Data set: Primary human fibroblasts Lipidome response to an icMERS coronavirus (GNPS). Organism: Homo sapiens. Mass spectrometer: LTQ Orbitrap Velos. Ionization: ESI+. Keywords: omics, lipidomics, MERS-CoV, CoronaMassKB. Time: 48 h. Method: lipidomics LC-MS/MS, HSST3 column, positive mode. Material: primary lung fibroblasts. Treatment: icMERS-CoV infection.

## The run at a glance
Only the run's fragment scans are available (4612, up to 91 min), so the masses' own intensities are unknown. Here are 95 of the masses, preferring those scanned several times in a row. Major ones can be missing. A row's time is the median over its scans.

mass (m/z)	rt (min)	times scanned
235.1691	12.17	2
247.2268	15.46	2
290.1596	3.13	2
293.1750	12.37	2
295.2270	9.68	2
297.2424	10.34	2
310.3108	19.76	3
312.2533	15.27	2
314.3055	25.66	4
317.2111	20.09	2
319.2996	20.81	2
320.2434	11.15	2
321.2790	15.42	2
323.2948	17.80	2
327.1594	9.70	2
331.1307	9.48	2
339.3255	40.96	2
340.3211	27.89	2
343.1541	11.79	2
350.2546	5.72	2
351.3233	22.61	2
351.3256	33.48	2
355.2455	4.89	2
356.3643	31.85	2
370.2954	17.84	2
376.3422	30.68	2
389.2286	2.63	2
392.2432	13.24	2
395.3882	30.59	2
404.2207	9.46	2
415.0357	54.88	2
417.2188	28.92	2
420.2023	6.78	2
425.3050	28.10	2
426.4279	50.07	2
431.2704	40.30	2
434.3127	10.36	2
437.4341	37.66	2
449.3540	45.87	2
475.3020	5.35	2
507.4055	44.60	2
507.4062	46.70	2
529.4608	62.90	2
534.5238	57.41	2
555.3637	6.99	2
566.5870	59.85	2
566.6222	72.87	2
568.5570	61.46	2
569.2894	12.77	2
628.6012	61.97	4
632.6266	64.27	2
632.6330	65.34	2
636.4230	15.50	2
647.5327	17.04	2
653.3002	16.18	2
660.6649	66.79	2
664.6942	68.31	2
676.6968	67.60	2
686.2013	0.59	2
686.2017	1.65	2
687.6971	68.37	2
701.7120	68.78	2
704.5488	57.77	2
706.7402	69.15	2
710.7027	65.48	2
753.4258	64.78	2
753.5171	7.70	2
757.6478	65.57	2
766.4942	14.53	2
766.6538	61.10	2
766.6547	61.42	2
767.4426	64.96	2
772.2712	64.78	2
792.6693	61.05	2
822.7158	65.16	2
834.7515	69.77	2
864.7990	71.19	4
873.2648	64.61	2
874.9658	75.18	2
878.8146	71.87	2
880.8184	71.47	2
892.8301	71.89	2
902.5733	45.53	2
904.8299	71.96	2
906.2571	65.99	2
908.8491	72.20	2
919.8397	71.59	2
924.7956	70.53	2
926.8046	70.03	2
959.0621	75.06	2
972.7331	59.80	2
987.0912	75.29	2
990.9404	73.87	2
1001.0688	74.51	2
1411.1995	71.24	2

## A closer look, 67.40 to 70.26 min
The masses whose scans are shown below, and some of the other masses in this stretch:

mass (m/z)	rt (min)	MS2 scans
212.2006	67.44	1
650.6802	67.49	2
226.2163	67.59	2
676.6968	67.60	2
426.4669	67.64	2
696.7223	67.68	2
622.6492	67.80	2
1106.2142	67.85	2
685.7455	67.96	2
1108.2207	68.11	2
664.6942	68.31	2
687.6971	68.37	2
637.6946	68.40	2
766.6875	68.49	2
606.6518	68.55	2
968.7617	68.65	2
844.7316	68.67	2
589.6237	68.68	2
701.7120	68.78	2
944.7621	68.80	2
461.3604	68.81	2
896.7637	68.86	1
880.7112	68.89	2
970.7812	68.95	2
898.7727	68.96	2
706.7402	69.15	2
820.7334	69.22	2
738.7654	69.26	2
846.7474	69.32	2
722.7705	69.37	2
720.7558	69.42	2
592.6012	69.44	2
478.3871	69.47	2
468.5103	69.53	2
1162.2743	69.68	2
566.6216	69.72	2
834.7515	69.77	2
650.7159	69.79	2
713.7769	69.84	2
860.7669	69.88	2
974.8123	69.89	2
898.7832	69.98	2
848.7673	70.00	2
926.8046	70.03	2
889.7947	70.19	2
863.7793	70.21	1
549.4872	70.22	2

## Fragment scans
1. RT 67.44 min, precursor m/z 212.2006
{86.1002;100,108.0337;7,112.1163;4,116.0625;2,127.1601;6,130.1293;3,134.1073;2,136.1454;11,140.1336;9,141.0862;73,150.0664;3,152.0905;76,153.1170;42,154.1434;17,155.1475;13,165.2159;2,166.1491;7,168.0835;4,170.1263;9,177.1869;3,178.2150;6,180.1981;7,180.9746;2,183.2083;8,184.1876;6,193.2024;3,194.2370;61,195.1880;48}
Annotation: Best ion formula, uncertain: C13H26NO+. Some main peaks are unassigned, so the spectrum may be mixed.

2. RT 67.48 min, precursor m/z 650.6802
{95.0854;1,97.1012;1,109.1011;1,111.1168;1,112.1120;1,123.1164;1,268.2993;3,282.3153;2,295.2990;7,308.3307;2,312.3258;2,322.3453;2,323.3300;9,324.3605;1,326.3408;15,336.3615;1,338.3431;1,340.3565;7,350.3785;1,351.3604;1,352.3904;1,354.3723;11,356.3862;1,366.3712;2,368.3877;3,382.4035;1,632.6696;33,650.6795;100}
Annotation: Best ion formula, uncertain: C43H88NO2+. Confidence 0.61.
Annotated peaks:
97.1012: C7H13+
268.2993: C18H38N+
282.3153: C19H40N+
295.2990: C20H39O+
308.3307: C21H42N+
312.3258: C20H42NO+
322.3453: C22H44N+
323.3300: C22H43O+
326.3408: C21H44NO+
336.3615: C23H46N+
340.3565: C22H46NO+
354.3723: C23H48NO+
366.3712: C24H48NO+
368.3877: C24H50NO+
632.6696: C43H86NO+ loss of H2O
650.6795: precursor

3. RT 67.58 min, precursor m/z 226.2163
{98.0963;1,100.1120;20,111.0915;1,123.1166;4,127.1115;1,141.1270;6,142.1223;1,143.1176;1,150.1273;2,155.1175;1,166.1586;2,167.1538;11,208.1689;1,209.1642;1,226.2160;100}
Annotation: Best ion formula, uncertain: C14H28NO+. The call may need more than this one scan. Confidence 0.82.
Annotated peaks:
100.1120: C6H14N+ loss of C8H14O
123.1166: C9H15+ loss of C5H13NO
141.1270: C9H17O+ loss of C5H11N
166.1586: C11H20N+ loss of C3H8O
226.2160: precursor

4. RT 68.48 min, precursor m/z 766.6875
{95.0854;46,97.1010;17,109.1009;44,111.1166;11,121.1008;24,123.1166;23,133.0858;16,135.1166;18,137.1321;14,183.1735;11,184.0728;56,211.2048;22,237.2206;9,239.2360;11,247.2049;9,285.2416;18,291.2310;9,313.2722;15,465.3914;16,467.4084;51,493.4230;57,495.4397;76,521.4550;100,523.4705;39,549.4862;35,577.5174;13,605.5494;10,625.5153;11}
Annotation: Lipid: TG 44:1 (C47H88O6, [M+NH4]+). Only the total of carbons and double bonds is known.
Annotated peaks:
95.0854: C7H11+
97.1010: C7H13+
109.1009: C8H13+
111.1166: C8H15+
121.1008: C9H13+
123.1166: C9H15+
135.1166: C10H15+
137.1321: C10H17+
183.1735: C12H23O+
211.2048: C14H27O+
237.2206: C16H29O+
239.2360: C16H31O+
247.2049: C17H27O+
285.2416: C17H33O3+
291.2310: C19H31O2+
313.2722: C19H37O3+
465.3914: C29H53O4+
467.4084: C29H55O4+
493.4230: C31H57O4+
495.4397: C31H59O4+
521.4550: C33H61O4+
523.4705: C33H63O4+
549.4862: C35H65O4+
577.5174: C37H69O4+ loss of C10H23NO2
605.5494: C39H73O4+ loss of C8H19NO2

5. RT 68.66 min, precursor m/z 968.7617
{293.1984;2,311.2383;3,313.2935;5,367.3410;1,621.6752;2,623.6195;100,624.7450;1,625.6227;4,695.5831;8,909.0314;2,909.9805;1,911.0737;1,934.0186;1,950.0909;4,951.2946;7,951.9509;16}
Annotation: Best ion formula, uncertain: C63H102NO6+. Confidence 0.77.

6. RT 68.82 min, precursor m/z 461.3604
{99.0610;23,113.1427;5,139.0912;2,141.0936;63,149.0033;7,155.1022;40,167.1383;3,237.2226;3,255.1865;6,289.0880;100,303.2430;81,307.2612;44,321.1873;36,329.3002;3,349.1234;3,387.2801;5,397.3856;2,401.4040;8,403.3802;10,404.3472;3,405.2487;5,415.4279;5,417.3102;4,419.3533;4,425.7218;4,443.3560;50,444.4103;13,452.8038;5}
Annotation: Ion formula C29H49O4+; adduct and structure open. A better scan would help confirm this. Some main peaks are unassigned, so the spectrum may be mixed.

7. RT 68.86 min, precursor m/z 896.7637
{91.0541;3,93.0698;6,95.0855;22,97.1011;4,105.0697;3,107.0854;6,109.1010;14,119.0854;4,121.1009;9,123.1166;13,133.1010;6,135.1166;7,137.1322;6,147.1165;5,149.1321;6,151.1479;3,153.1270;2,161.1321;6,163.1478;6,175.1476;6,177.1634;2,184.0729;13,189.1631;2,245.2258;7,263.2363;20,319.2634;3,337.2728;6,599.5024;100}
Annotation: triacylglycerol; TG 54:6; C57H98O6; [M+NH4]+.
Annotated peaks:
93.0698: C7H9+
95.0855: C7H11+
107.0854: C8H11+
109.1010: C8H13+
119.0854: C9H11+
121.1009: C9H13+
123.1166: C9H15+
133.1010: C10H13+
135.1166: C10H15+
137.1322: C10H17+
147.1165: C11H15+
149.1321: C11H17+
161.1321: C12H17+
163.1478: C12H19+
175.1476: C13H19+
245.2258: C18H29+
263.2363: C18H31O+
337.2728: C21H37O3+
599.5024: C39H67O4+

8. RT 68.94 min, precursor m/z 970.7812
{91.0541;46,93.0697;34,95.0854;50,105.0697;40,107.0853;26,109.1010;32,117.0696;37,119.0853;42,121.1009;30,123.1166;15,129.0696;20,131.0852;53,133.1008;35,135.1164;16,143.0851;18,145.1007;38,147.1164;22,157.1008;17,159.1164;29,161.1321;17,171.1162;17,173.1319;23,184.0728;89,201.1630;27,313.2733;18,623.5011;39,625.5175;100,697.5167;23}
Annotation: [M+NH4]+ of TG 60:11, C63H100O6 (rule-based lipid annotation). Sum composition; the individual chains are not resolved.
Annotated peaks:
91.0541: C7H7+
93.0697: C7H9+
95.0854: C7H11+
105.0697: C8H9+
107.0853: C8H11+
109.1010: C8H13+
117.0696: C9H9+
119.0853: C9H11+
121.1009: C9H13+
123.1166: C9H15+
129.0696: C10H9+
131.0852: C10H11+
133.1008: C10H13+
135.1164: C10H15+
143.0851: C11H11+
145.1007: C11H13+
147.1164: C11H15+
157.1008: C12H13+
159.1164: C12H15+
161.1321: C12H17+
171.1162: C13H15+
173.1319: C13H17+
201.1630: C15H21+
313.2733: C19H37O3+
623.5011: C41H67O4+
625.5175: C41H69O4+
697.5167: C47H69O4+

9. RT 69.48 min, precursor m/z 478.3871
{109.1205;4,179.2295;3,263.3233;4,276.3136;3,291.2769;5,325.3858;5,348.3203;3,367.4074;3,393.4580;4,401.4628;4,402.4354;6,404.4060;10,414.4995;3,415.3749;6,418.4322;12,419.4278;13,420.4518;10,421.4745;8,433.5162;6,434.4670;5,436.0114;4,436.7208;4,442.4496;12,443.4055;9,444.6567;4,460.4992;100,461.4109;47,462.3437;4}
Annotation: Ion formula C29H52NO4+; adduct and structure open. A better scan would help confirm this.

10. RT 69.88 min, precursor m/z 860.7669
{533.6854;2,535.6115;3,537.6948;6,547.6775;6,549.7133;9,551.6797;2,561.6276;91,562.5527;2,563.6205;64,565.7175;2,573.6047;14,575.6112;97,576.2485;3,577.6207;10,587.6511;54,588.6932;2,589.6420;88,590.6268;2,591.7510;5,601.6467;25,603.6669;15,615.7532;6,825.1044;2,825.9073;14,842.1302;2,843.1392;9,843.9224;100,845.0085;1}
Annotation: Ion formula C54H102NO6+; adduct and structure open. A better scan would help confirm this.

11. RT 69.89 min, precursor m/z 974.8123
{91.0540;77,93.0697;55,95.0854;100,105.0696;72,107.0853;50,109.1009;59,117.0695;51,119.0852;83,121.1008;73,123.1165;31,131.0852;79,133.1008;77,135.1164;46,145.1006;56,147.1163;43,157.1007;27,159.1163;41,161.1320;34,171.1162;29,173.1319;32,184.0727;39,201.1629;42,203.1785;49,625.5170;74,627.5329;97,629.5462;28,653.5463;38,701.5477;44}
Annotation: [M+NH4]+ of TG 60:9, C63H104O6 (rule-based lipid annotation). Sum composition; the individual chains are not resolved.
Annotated peaks:
91.0540: C7H7+
93.0697: C7H9+
95.0854: C7H11+
105.0696: C8H9+
107.0853: C8H11+
109.1009: C8H13+
117.0695: C9H9+
119.0852: C9H11+
121.1008: C9H13+
123.1165: C9H15+
131.0852: C10H11+
133.1008: C10H13+
135.1164: C10H15+
145.1006: C11H13+
147.1163: C11H15+
157.1007: C12H13+
159.1163: C12H15+
161.1320: C12H17+
171.1162: C13H15+
173.1319: C13H17+
201.1629: C15H21+
203.1785: C15H23+
625.5170: C41H69O4+
627.5329: C41H71O4+
629.5462: C41H73O4+
653.5463: C43H73O4+
701.5477: C47H73O4+

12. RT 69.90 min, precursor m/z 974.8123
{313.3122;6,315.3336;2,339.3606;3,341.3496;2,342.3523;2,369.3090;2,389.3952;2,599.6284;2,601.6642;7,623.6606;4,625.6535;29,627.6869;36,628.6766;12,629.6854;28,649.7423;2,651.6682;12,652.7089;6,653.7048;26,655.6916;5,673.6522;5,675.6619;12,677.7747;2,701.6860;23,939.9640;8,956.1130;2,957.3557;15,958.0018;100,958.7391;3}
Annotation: Best ion formula, uncertain: C63H108NO6+.

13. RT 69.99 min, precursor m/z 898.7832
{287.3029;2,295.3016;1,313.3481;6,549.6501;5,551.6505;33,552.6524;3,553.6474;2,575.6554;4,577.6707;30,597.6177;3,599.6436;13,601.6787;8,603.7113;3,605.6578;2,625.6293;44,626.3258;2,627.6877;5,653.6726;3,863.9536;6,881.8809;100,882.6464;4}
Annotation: Best ion formula, uncertain: C57H104NO6+.

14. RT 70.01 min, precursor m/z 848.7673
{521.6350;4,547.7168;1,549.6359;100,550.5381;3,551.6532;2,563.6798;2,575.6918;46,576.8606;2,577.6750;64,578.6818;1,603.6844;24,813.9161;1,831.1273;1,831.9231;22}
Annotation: Best ion formula, uncertain: C53H102NO6+.

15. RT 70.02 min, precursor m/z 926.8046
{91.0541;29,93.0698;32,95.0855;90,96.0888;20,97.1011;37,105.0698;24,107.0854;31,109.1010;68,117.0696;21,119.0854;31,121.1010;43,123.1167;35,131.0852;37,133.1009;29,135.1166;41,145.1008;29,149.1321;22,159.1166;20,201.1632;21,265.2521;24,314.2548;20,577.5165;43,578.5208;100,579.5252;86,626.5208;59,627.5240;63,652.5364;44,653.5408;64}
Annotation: Best ion formula, uncertain: C59H106NO6+. The selected precursor is its M+2 isotope peak. Confidence 0.76.

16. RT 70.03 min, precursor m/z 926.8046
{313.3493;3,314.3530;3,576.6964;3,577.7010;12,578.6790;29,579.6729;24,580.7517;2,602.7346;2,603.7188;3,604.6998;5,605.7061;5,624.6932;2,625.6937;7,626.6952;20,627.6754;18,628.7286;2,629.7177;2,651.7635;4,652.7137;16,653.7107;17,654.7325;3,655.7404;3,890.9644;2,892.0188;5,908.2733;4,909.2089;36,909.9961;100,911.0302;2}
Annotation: Best ion formula, uncertain: C59H106NO6+. The selected precursor is its M+2 isotope peak.

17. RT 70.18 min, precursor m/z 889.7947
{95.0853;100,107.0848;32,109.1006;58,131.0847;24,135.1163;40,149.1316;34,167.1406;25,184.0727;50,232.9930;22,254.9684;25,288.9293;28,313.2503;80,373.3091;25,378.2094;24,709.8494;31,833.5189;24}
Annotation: Fragments with one fitting formula: 149.1316 C11H17+, 135.1163 C10H15+, 109.1006 C8H13+, 107.0848 C8H11+, 95.0853 C7H11+.

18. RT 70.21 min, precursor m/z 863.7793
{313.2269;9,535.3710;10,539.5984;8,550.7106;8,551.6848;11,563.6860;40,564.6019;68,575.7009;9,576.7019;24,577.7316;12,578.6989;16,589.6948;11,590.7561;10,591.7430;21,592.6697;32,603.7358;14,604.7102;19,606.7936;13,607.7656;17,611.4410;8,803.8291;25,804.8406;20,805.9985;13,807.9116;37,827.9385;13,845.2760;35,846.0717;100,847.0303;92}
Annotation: Best ion formula, uncertain: C53H103N2O6+. Another ion of the same compound would help confirm this.

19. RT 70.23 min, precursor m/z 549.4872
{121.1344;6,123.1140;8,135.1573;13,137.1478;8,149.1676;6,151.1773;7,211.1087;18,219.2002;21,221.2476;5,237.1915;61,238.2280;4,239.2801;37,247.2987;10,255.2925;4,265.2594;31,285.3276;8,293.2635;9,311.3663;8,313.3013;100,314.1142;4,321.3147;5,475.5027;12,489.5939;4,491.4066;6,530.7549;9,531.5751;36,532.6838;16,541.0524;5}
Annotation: Ion formula C35H65O4+; adduct and structure open. A better scan would help confirm this.

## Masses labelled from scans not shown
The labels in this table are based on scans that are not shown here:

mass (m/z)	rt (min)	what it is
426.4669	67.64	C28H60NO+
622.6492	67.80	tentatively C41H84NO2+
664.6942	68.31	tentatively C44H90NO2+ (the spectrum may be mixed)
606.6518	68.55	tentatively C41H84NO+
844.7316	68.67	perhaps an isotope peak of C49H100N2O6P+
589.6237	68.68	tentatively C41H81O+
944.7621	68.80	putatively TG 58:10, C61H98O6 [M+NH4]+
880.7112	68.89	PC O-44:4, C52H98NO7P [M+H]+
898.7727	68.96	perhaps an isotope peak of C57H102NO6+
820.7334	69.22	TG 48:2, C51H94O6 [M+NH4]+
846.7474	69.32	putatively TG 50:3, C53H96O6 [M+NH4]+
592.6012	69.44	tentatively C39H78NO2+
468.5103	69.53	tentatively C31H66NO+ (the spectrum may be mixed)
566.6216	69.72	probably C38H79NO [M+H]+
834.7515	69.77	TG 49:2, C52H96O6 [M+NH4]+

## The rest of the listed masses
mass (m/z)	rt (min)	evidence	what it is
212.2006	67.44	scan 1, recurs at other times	tentatively C13H26NO+ (the spectrum may be mixed) (perhaps background, or a peak's tail)
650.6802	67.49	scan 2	tentatively C43H88NO2+
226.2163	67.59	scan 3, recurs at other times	tentatively C14H28NO+ (perhaps background, or a peak's tail)
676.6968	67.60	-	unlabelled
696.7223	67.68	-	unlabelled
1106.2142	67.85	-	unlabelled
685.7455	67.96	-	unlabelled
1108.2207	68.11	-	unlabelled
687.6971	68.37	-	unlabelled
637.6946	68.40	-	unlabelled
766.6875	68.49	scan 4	TG 44:1, C47H88O6 [M+NH4]+
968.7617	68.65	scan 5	tentatively C63H102NO6+
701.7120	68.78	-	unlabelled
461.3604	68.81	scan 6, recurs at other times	probably C29H49O4+ (the spectrum may be mixed) (perhaps background, or a peak's tail)
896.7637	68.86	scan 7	TG 54:6, C57H98O6 [M+NH4]+
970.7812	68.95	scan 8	TG 60:11, C63H100O6 [M+NH4]+
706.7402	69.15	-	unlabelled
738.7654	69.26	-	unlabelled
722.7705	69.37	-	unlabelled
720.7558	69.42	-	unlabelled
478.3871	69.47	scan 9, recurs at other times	probably C29H52NO4+ (perhaps background, or a peak's tail)
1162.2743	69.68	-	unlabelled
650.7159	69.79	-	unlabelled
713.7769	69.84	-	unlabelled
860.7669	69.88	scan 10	probably C54H102NO6+
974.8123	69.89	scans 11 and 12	TG 60:9, C63H104O6 [M+NH4]+
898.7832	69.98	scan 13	tentatively C57H104NO6+
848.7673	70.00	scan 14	tentatively C53H102NO6+
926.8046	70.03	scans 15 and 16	perhaps an isotope peak of C59H106NO6+
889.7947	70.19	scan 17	unlabelled
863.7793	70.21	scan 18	tentatively C53H103N2O6+
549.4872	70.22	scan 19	probably C35H65O4+